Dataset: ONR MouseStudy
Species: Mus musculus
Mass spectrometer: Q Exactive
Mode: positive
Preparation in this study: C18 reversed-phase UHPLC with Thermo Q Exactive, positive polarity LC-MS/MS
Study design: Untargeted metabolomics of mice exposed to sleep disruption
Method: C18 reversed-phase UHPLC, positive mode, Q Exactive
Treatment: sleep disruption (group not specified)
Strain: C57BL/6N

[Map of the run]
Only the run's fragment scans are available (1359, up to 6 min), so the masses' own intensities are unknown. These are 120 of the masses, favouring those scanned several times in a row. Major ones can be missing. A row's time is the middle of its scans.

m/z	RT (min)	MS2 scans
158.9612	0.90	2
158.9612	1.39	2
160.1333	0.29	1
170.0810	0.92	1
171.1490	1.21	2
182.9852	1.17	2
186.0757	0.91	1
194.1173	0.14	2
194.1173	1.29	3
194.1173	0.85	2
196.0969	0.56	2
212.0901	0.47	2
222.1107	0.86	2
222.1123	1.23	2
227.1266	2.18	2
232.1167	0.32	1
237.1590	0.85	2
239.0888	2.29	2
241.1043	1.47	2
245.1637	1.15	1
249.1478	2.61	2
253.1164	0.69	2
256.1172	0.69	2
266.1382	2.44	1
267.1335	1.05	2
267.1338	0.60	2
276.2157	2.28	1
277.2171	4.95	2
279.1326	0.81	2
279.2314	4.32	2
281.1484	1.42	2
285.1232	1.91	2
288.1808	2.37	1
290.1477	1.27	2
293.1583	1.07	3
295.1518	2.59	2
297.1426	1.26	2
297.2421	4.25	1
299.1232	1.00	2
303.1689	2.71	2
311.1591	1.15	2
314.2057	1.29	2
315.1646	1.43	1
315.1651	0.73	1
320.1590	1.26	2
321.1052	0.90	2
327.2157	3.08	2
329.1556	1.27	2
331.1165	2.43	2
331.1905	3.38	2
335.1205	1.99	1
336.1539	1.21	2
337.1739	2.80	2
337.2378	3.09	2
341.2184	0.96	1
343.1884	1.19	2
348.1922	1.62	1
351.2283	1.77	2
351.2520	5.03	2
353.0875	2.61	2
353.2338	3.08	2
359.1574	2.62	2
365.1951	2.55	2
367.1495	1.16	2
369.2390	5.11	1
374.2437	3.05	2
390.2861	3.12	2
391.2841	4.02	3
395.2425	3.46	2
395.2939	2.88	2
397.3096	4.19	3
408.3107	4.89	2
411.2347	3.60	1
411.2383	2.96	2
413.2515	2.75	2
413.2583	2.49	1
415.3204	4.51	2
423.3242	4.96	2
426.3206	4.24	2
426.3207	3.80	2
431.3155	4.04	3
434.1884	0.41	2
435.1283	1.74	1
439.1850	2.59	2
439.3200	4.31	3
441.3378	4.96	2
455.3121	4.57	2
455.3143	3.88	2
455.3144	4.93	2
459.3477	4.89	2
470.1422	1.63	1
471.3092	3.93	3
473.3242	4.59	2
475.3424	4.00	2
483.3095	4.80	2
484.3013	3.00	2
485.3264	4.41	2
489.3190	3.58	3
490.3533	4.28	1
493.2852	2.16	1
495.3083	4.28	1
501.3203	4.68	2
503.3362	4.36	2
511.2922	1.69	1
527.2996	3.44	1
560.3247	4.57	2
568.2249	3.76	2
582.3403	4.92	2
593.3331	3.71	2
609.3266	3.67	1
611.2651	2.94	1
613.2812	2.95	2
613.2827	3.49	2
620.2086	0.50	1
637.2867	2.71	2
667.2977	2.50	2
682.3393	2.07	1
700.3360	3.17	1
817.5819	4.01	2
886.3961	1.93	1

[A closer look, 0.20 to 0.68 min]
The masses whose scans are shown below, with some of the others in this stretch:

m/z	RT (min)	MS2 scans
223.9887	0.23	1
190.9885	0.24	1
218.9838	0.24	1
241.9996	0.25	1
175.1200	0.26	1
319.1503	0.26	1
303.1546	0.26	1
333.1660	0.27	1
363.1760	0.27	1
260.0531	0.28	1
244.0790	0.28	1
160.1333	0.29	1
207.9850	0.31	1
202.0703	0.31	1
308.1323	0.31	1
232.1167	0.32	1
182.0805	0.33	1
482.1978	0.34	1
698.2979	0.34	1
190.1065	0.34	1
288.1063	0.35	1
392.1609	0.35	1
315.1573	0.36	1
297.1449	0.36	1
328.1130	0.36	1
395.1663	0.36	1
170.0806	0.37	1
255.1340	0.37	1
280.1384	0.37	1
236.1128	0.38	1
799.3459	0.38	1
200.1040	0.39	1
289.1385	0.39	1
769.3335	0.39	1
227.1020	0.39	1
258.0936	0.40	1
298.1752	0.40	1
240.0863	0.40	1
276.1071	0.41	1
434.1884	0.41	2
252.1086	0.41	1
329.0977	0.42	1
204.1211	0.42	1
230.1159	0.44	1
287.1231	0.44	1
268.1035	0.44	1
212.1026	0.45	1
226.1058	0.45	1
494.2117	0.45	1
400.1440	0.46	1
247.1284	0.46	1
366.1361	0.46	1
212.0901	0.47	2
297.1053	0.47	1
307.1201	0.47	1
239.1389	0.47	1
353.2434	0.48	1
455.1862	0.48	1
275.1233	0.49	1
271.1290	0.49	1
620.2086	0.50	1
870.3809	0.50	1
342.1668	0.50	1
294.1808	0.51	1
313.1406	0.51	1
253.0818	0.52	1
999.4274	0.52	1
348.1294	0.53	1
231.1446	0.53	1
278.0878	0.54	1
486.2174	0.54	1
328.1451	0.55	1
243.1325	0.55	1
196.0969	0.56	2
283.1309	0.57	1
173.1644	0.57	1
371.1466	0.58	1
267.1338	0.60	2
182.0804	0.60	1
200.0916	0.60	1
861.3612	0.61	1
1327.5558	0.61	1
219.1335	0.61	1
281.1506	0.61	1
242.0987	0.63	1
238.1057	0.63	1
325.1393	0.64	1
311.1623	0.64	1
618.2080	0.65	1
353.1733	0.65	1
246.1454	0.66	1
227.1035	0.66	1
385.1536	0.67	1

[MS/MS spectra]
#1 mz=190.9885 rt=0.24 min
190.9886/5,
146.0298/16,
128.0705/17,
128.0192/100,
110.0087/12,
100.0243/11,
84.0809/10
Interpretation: Likely inorganic or metal-containing ion. A better scan would help confirm this. Estimated probability 0.64.

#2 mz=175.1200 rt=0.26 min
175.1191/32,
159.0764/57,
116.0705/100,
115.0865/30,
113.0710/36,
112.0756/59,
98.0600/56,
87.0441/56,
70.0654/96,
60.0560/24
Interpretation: Tentatively Arginine, NC(N)=NCCCC(N)C(=O)O (C6H14N4O2, [M+H]+). A better scan would help confirm this. Estimated probability 0.70.
Chance of each structure for C6H14N4O2 [M+H]+: Arginine, NC(N)=NCCCC(N)C(=O)O, p=70%; none of these, p=30%
Fragment ions: m/z 70.0654 C4H8N+; m/z 87.0441 C4H7O2+ loss of C2H8N4; m/z 98.0600 C5H8NO+ loss of CH7N3O; m/z 113.0710 C5H9N2O+ loss of CH6N2O; m/z 115.0865 C5H11N2O+ loss of CH4N2O; m/z 116.0705 C5H10NO2+ loss of CH5N3; m/z 175.1191 C6H15N4O2+ precursor

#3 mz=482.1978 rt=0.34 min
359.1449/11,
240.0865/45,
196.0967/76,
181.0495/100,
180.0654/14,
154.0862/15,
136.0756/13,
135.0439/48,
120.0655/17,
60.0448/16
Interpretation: By mass alone: 120.0655 C4H10NO3+, 60.0448 C2H6NO+. No confident formula. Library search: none.

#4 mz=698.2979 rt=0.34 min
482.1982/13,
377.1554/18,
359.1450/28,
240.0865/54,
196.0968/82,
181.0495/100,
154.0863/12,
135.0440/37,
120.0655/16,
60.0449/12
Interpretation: By mass alone: 120.0655 C4H10NO3+, 60.0449 C2H6NO+. No confident formula. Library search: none.

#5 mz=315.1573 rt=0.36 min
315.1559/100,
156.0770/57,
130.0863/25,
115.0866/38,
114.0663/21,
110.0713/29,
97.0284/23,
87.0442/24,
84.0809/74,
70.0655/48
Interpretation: By mass alone: 115.0866 C5H11N2O+, 87.0442 C4H7O2+, 84.0809 C5H10N+, 70.0655 C4H8N+. Ranked ion formulas (unconfirmed): C13H24N4O3P+, score 0.13. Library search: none.

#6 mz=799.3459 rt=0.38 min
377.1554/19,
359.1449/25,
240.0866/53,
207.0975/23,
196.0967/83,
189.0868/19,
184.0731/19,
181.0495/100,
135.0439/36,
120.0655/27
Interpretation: By mass alone: 120.0655 C4H10NO3+. No confident formula. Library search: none.

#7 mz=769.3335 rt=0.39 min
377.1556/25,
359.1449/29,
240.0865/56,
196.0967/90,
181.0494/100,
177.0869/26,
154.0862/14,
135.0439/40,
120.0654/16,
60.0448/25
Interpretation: By mass alone: 120.0654 C4H10NO3+, 60.0448 C2H6NO+. No confident formula. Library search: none.

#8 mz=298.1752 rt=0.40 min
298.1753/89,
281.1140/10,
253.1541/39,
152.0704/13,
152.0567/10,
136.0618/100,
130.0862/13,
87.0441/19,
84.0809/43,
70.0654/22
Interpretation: Best ion formula, uncertain: C14H24N3O4+. Estimated probability 0.50.
Fragment ions: m/z 70.0654 C4H8N+; m/z 84.0809 C5H10N+; m/z 87.0441 C4H7O2+; m/z 130.0862 C6H12NO2+; m/z 152.0704 C8H10NO2+; m/z 253.1541 C13H21N2O3+ loss of CH3NO; m/z 298.1753 C14H24N3O4+ precursor

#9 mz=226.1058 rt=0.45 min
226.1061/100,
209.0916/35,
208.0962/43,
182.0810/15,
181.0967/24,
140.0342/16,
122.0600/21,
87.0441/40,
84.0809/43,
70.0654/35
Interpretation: Best ion formula, uncertain: C11H16NO4+. A better scan would help confirm this. Estimated probability 0.85.
Fragment ions: m/z 70.0654 C4H8N+; m/z 84.0809 C5H10N+; m/z 87.0441 C4H7O2+; m/z 122.0600 C7H8NO+; m/z 140.0342 C6H6NO3+ loss of C5H10O; m/z 182.0810 C9H12NO3+ loss of C2H4O; m/z 208.0962 C11H14NO3+ loss of H2O; m/z 226.1061 C11H16NO4+ precursor

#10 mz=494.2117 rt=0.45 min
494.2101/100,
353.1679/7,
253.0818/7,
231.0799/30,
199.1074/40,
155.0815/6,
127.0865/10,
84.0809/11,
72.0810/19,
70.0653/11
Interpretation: By mass alone: 84.0809 C5H10N+, 72.0810 C4H10N+, 70.0653 C4H8N+. Ranked ion formulas (unconfirmed): C23H32N3O9+, score 0.33. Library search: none.

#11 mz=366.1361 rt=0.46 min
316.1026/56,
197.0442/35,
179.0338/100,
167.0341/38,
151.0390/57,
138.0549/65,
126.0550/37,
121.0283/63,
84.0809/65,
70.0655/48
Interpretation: By mass alone: 84.0809 C5H10N+, 70.0655 C4H8N+. Ranked ion formulas (unconfirmed): C12H25NNaO10+, score 0.10. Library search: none.

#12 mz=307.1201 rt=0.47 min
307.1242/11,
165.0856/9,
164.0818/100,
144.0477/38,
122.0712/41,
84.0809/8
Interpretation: C14H19N4O2S+; most likely C14H19N4O2S as [M]+. No structure assigned. Estimated probability 0.92.
Chance of each structure for C14H19N4O2S [M]+: CC(=O)Nc1nc(C)ncc1C[n+]1csc(CCO)c1C (in silico), p=20%; CC(=O)OCCc1sc[n+](Cc2cnc(C)nc2N)c1C, p=7%; none of these, p=73%
Fragment ions: m/z 84.0809 C5H10N+; m/z 122.0712 C6H8N3+; m/z 144.0477 C6H10NOS+; m/z 164.0818 C8H10N3O+; m/z 307.1242 C14H19N4O2S+ precursor

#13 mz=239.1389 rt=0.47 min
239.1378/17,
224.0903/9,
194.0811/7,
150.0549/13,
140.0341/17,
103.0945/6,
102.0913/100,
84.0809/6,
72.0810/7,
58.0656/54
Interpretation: The ion is C12H19N2O3+. A better scan would help confirm this. Estimated probability 0.96.
Fragment ions: m/z 58.0656 C3H8N+; m/z 72.0810 C4H10N+; m/z 84.0809 C5H10N+; m/z 102.0913 C5H12NO+; m/z 140.0341 C6H6NO3+ loss of C6H13N; m/z 150.0549 C8H8NO2+ loss of C4H11NO; m/z 194.0811 C10H12NO3+ loss of C2H7N; m/z 239.1378 C12H19N2O3+ precursor

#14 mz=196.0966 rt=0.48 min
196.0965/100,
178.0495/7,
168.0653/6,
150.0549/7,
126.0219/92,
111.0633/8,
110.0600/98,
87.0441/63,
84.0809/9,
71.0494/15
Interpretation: C10H14NO3+; most likely C10H13NO3 as [M+H]+. No structure assigned. Estimated probability 0.84.
Fragment ions: m/z 71.0494 C4H7O+; m/z 84.0809 C5H10N+; m/z 87.0441 C4H7O2+; m/z 110.0600 C6H8NO+ loss of C4H6O2; m/z 150.0549 C8H8NO2+ loss of C2H6O; m/z 168.0653 C8H10NO3+ loss of C2H4; m/z 196.0965 C10H14NO3+ precursor

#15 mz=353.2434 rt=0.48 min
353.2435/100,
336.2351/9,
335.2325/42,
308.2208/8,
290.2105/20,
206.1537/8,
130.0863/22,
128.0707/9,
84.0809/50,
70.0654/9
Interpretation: C19H33N2O4+; most likely C19H32N2O4 as [M+H]+. No structure assigned. Estimated probability 0.81.
Fragment ions: m/z 70.0654 C4H8N+; m/z 84.0809 C5H10N+; m/z 128.0707 C6H10NO2+; m/z 130.0863 C6H12NO2+; m/z 206.1537 C13H20NO+; m/z 290.2105 C18H28NO2+ loss of CH5NO2; m/z 308.2208 C18H30NO3+ loss of CH3NO; m/z 335.2325 C19H31N2O3+ loss of H2O; m/z 353.2435 C19H33N2O4+ precursor

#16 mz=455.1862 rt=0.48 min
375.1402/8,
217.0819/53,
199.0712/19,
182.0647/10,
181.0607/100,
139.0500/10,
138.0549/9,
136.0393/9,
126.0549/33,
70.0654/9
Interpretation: Tentatively (NAG)(MUR)-None, CC(=O)NC1C(OC2C(CO)OC(O)C(N)C2OC(C)C(=O)O)OC(CO)C(O)C1O or a related isomer (C17H30N2O12, [M+H]+). A better scan would help confirm this. Estimated probability 0.68.
Fragment ions: m/z 70.0654 C4H8N+; m/z 126.0549 C6H8NO2+; m/z 136.0393 C7H6NO2+; m/z 138.0549 C7H8NO2+; m/z 139.0500 C6H7N2O2+; m/z 181.0607 C8H9N2O3+; m/z 199.0712 C8H11N2O4+; m/z 217.0819 C8H13N2O5+; m/z 375.1402 C15H23N2O9+

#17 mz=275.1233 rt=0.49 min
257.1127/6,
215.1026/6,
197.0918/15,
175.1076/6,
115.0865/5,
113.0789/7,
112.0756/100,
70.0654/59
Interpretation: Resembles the [M+H]+ spectrum of 2,5-Bis(acetylamino)pentanoic acid (CC(=O)NCCCC(NC(C)=O)C(=O)O, m/z 217.1183); the precursor differs by +C2H2O2. Likely C11H18N2O6, observed as [M+H]+. The scaffold is a hypothesis.
Fragment ions: m/z 70.0654 C4H8N+; m/z 112.0756 C6H10NO+; m/z 115.0865 C5H11N2O+; m/z 175.1076 C7H15N2O3+; m/z 197.0918 C9H13N2O3+ loss of C2H6O3; m/z 215.1026 C9H15N2O4+ loss of C2H4O2; m/z 257.1127 C11H17N2O5+ loss of H2O

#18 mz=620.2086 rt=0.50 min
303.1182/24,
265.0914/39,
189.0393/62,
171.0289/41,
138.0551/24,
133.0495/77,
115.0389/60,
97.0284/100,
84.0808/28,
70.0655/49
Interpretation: By mass alone: 115.0389 C5H7O3+, 84.0808 C5H10N+, 70.0655 C4H8N+. No confident formula. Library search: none.

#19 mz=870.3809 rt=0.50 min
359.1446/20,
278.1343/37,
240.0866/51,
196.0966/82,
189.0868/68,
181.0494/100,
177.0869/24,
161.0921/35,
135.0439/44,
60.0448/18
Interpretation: By mass alone: 60.0448 C2H6NO+. No confident formula. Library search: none.

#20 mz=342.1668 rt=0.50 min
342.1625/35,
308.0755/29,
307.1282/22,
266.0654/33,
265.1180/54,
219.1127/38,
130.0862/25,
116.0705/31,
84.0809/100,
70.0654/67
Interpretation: Likely metal adduct ion. Estimated probability 0.58.

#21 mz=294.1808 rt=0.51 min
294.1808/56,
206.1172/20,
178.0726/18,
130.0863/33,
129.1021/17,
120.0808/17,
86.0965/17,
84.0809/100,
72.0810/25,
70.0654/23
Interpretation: Best ion formula, uncertain: C15H24N3O3+. Estimated probability 0.55. Class: Carboxylic acids and derivatives.
Fragment ions: m/z 70.0654 C4H8N+; m/z 72.0810 C4H10N+; m/z 84.0809 C5H10N+; m/z 86.0965 C5H12N+; m/z 120.0808 C8H10N+; m/z 129.1021 C6H13N2O+; m/z 130.0863 C6H12NO2+; m/z 178.0726 C9H10N2O2+•; m/z 206.1172 C12H16NO2+ loss of C3H8N2O; m/z 294.1808 C15H24N3O3+ precursor

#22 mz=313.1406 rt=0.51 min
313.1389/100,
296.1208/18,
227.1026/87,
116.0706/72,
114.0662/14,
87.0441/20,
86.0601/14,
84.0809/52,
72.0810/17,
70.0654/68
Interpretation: By mass alone: 116.0706 C5H10NO2+, 87.0441 C4H7O2+, 86.0601 C4H8NO+, 84.0809 C5H10N+, 72.0810 C4H10N+, 70.0654 C4H8N+. No confident formula. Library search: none.

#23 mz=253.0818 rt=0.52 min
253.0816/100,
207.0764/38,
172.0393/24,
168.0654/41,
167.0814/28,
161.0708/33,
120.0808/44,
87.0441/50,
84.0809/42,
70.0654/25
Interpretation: The ion is C11H13N2O5+. Estimated probability 0.94.
Fragment ions: m/z 70.0654 C4H8N+; m/z 84.0809 C5H10N+; m/z 87.0441 C4H7O2+; m/z 120.0808 C8H10N+; m/z 161.0708 C9H9N2O+ loss of C2H4O4; m/z 167.0814 C8H11N2O2+ loss of C3H2O3; m/z 168.0654 C8H10NO3+ loss of C3H3NO2; m/z 172.0393 C10H6NO2+; m/z 207.0764 C10H11N2O3+ loss of CH2O2; m/z 253.0816 C11H13N2O5+ precursor

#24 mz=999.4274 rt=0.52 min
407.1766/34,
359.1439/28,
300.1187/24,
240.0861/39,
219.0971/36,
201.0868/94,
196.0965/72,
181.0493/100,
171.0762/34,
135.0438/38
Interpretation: By mass alone: 171.0762 C7H11N2O3+. No confident formula. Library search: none.

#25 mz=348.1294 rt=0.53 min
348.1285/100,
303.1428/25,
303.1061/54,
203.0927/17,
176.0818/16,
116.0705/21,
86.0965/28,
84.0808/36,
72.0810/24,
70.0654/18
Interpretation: Best ion formula, uncertain: C14H22NO9+. A better scan would help confirm this. Estimated probability 0.87.
Fragment ions: m/z 203.0927 C9H15O5+; m/z 303.1061 C13H19O8+ loss of CH3NO; m/z 348.1285 C14H22NO9+ precursor

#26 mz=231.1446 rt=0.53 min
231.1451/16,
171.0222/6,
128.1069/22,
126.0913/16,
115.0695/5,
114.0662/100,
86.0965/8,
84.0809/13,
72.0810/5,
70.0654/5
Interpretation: C9H19N4O3+; most likely C9H18N4O3 as [M+H]+. No structure assigned. Estimated probability 0.96. Class: Carboxylic acids and derivatives.
Fragment ions: m/z 70.0654 C4H8N+; m/z 72.0810 C4H10N+; m/z 84.0809 C5H10N+; m/z 86.0965 C5H12N+; m/z 114.0662 C4H8N3O+; m/z 126.0913 C7H12NO+; m/z 128.1069 C7H14NO+; m/z 231.1451 C9H19N4O3+ precursor

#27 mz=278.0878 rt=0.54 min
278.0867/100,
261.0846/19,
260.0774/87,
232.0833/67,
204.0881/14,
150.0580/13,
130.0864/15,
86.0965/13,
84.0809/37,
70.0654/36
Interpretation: Losses from the precursor: H2O to 260.0774, CH2O2 to 232.0833, C2H2O3 to 204.0881. By mass alone: 86.0965 C5H12N+, 84.0809 C5H10N+, 70.0654 C4H8N+. Ranked ion formulas (unconfirmed): C11H20NO3S2+, score 0.10. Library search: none.

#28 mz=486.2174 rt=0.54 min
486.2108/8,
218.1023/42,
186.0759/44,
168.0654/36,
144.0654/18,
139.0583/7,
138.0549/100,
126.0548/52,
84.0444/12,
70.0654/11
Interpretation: Best ion formula, uncertain: C19H36NO13+. Estimated probability 0.59.
Fragment ions: m/z 70.0654 C4H8N+; m/z 84.0444 C4H6NO+; m/z 126.0548 C6H8NO2+; m/z 138.0549 C7H8NO2+; m/z 144.0654 C6H10NO3+; m/z 168.0654 C8H10NO3+; m/z 186.0759 C8H12NO4+; m/z 218.1023 C9H16NO5+

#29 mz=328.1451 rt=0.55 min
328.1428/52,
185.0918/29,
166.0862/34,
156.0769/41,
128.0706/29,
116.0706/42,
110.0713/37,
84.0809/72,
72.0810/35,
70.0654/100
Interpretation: By mass alone: 116.0706 C5H10NO2+, 84.0809 C5H10N+, 72.0810 C4H10N+, 70.0654 C4H8N+. No confident formula. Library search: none.

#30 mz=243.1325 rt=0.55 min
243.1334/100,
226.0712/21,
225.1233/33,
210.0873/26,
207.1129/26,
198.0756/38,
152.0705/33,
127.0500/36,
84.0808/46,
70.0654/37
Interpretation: C11H19N2O4+; most likely C11H18N2O4 as [M+H]+. No structure assigned. Estimated probability 0.77.
Fragment ions: m/z 70.0654 C4H8N+; m/z 84.0808 C5H10N+; m/z 127.0500 C5H7N2O2+; m/z 152.0705 C8H10NO2+ loss of C3H9NO2; m/z 198.0756 C9H12NO4+ loss of C2H7N; m/z 207.1129 C11H15N2O2+ loss of 2 H2O; m/z 210.0873 C11H14O4+•; m/z 225.1233 C11H17N2O3+ loss of H2O; m/z 243.1334 C11H19N2O4+ precursor

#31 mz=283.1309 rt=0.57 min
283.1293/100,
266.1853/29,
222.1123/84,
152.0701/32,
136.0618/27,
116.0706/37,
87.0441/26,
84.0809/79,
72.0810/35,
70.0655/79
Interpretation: Best ion formula, uncertain: C13H19N2O5+. Estimated probability 0.72.
Fragment ions: m/z 70.0655 C4H8N+; m/z 72.0810 C4H10N+; m/z 84.0809 C5H10N+; m/z 87.0441 C4H7O2+; m/z 116.0706 C5H10NO2+; m/z 152.0701 C8H10NO2+; m/z 222.1123 C12H16NO3+ loss of CH3NO2; m/z 283.1293 C13H19N2O5+ precursor

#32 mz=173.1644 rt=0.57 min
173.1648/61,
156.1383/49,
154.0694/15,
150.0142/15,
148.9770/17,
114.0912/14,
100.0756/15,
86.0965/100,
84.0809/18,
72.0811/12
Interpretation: C9H21N2O+; most likely C9H20N2O as [M+H]+. No structure assigned. Estimated probability 0.93.
Fragment ions: m/z 72.0811 C4H10N+; m/z 84.0809 C5H10N+ loss of C4H11NO; m/z 86.0965 C5H12N+ loss of C4H9NO; m/z 100.0756 C5H10NO+ loss of C4H11N; m/z 114.0912 C6H12NO+ loss of C3H9N; m/z 156.1383 C9H18NO+ loss of NH3; m/z 173.1648 C9H21N2O+ precursor

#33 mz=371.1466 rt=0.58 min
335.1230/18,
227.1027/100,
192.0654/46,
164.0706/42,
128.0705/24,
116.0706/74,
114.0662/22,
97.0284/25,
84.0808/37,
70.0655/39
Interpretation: Best ion formula, uncertain: C16H23N2O8+. Estimated probability 0.50.
Fragment ions: m/z 70.0655 C4H8N+; m/z 84.0808 C5H10N+; m/z 97.0284 C5H5O2+; m/z 116.0706 C5H10NO2+; m/z 128.0705 C6H10NO2+; m/z 164.0706 C9H10NO2+; m/z 192.0654 C10H10NO3+; m/z 227.1027 C10H15N2O4+; m/z 335.1230 C16H19N2O6+ loss of 2 H2O

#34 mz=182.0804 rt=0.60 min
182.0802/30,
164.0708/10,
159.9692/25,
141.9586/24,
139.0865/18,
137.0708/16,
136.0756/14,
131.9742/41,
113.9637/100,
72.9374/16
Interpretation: Best ion formula, uncertain: C9H12NO3+. A better scan would help confirm this. Much of the strong signal is not assigned to this ion.

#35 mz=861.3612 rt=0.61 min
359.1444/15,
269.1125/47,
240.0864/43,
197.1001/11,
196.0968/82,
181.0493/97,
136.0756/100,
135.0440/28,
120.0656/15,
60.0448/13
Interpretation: By mass alone: 120.0656 C4H10NO3+, 60.0448 C2H6NO+. No confident formula. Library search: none.

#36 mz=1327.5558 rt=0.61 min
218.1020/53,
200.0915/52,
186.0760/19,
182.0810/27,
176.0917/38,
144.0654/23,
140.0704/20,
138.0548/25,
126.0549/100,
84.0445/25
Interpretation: By mass alone: 144.0654 C6H10NO3+, 84.0445 C4H6NO+. No confident formula. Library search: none.

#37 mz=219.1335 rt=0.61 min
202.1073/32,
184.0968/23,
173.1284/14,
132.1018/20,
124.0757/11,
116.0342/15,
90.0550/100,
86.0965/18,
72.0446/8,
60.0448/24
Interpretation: C9H19N2O4+; most likely C9H18N2O4 as [M+H]+. No structure assigned. Estimated probability 0.96. Class: Carboxylic acids and derivatives.
Chance of each structure for C9H18N2O4 [M+H]+: Pantothenamide, CC(C)(CO)C(O)C(=O)NCCC(N)=O, p=47%; CC(C)(CN)C(O)C(=O)NCCC(=O)O, p=4%; none of these, p=49%
Fragment ions: m/z 60.0448 C2H6NO+; m/z 72.0446 C3H6NO+; m/z 86.0965 C5H12N+; m/z 90.0550 C3H8NO2+; m/z 116.0342 C4H6NO3+; m/z 124.0757 C7H10NO+; m/z 132.1018 C6H14NO2+ loss of C3H5NO2; m/z 173.1284 C8H17N2O2+ loss of CH2O2; m/z 184.0968 C9H14NO3+ loss of H2O + NH3; m/z 202.1073 C9H16NO4+ loss of NH3

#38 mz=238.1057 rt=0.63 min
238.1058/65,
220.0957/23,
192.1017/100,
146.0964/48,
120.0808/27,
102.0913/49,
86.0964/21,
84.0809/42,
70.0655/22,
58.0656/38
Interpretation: C12H16NO4+; most likely C12H15NO4 as [M+H]+. No structure assigned. Estimated probability 0.91.
Fragment ions: m/z 58.0656 C3H8N+; m/z 70.0655 C4H8N+; m/z 84.0809 C5H10N+; m/z 86.0964 C5H12N+; m/z 102.0913 C5H12NO+; m/z 120.0808 C8H10N+; m/z 146.0964 C10H12N+ loss of C2H4O4; m/z 192.1017 C11H14NO2+ loss of CH2O2; m/z 220.0957 C12H14NO3+ loss of H2O; m/z 238.1058 C12H16NO4+ precursor

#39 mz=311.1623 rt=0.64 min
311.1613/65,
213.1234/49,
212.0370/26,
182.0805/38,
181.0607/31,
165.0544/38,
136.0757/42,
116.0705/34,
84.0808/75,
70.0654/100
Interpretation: By mass alone: 116.0705 C5H10NO2+, 84.0808 C5H10N+, 70.0654 C4H8N+. No confident formula. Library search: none.

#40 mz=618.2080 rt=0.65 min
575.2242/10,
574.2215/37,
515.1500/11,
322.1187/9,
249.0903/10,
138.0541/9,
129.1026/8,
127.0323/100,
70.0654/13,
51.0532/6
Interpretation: Losses from the precursor: CO2 to 574.2215. By mass alone: 129.1026 C6H13N2O+, 70.0654 C4H8N+. No confident formula. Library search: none.

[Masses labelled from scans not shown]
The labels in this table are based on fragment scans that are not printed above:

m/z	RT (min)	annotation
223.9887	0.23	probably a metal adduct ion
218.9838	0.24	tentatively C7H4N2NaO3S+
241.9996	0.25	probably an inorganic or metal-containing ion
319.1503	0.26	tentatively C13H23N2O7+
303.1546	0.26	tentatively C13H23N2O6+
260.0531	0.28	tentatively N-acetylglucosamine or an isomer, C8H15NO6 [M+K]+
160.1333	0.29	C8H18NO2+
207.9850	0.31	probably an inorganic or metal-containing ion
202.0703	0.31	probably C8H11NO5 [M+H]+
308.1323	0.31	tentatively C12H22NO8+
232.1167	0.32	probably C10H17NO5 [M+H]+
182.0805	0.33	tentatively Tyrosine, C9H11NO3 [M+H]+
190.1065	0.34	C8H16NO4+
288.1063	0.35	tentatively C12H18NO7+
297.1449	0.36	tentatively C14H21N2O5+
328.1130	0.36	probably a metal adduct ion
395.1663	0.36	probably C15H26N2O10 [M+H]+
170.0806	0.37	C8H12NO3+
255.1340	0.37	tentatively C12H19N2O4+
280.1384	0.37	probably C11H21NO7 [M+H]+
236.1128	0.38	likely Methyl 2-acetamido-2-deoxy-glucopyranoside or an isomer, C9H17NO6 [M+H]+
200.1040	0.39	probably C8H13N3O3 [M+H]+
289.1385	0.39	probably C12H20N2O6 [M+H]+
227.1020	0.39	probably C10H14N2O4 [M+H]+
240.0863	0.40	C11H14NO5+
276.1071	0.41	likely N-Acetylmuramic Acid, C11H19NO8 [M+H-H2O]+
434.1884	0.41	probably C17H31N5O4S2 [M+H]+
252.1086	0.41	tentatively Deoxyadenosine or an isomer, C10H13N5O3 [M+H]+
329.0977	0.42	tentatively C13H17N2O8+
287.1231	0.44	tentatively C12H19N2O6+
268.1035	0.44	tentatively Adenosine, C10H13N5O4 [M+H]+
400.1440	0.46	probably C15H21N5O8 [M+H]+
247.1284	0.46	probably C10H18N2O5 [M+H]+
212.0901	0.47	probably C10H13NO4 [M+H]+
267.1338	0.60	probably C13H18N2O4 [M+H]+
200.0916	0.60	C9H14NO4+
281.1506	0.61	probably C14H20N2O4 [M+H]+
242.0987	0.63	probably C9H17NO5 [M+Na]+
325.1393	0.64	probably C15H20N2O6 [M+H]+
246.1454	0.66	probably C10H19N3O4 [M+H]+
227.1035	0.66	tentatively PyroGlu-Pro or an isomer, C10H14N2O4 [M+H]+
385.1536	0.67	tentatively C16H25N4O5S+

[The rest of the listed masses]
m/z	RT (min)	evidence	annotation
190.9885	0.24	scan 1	probably an inorganic or metal-containing ion
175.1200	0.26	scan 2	tentatively Arginine, C6H14N4O2 [M+H]+
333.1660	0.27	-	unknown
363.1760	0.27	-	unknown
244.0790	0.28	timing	probably [M+Na]+ of the molecule that gives 260.0531 (tentatively N-acetylglucosamine or an isomer)
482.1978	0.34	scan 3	unknown
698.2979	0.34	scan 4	unknown
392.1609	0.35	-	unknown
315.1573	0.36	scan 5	unknown
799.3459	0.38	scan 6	unknown
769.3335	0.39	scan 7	unknown
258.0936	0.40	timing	probably [M+Na]+ of the molecule that gives 236.1128 (likely Methyl 2-acetamido-2-deoxy-glucopyranoside or an isomer)
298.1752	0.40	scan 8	tentatively C14H24N3O4+
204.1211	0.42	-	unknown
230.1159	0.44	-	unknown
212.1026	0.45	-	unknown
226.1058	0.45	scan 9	tentatively C11H16NO4+
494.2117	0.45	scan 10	unknown
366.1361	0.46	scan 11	unknown
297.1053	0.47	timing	probably [M+Na]+ of the molecule that gives 275.1233 (C11H18N2O6)
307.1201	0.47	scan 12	probably C14H19N4O2S [M]+
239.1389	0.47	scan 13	probably C12H19N2O3+
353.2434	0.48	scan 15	probably C19H32N2O4 [M+H]+
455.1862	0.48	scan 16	tentatively (NAG)(MUR)-None or an isomer, C17H30N2O12 [M+H]+
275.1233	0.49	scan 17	probably C11H18N2O6 [M+H]+
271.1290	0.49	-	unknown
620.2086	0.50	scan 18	unknown
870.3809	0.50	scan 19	unknown
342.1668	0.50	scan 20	probably a metal adduct ion
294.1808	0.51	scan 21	tentatively C15H24N3O3+
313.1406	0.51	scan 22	unknown
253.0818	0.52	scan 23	C11H13N2O5+
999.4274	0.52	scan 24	unknown
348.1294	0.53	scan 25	tentatively C14H22NO9+
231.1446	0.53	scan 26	probably C9H18N4O3 [M+H]+
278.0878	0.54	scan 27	unknown
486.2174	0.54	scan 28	tentatively C19H36NO13+
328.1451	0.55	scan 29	unknown
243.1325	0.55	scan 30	probably C11H18N2O4 [M+H]+
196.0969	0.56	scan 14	probably C10H13NO3 [M+H]+
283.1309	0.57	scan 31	tentatively C13H19N2O5+
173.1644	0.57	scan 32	probably C9H20N2O [M+H]+
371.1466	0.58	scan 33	tentatively C16H23N2O8+
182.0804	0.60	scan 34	tentatively C9H12NO3+ (the spectrum may be mixed)
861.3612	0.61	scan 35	unknown
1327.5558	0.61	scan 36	unknown
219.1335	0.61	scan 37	probably C9H18N2O4 [M+H]+
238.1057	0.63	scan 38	probably C12H15NO4 [M+H]+
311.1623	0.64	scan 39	unknown
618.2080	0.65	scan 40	unknown
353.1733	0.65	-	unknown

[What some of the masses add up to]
- At 0.28 min, 2 masses probably come from one molecule, tentatively N-acetylglucosamine or an isomer (C8H15NO6): 260.0531 [M+K]+ and 244.0790 [M+Na]+.
- At 0.38 min, 2 masses probably come from one molecule, likely Methyl 2-acetamido-2-deoxy-glucopyranoside or an isomer (C9H17NO6): 236.1128 [M+H]+ and 258.0936 [M+Na]+.
- At 0.49 min, 2 masses probably come from one molecule, C11H18N2O6: 275.1233 [M+H]+ and 297.1053 [M+Na]+.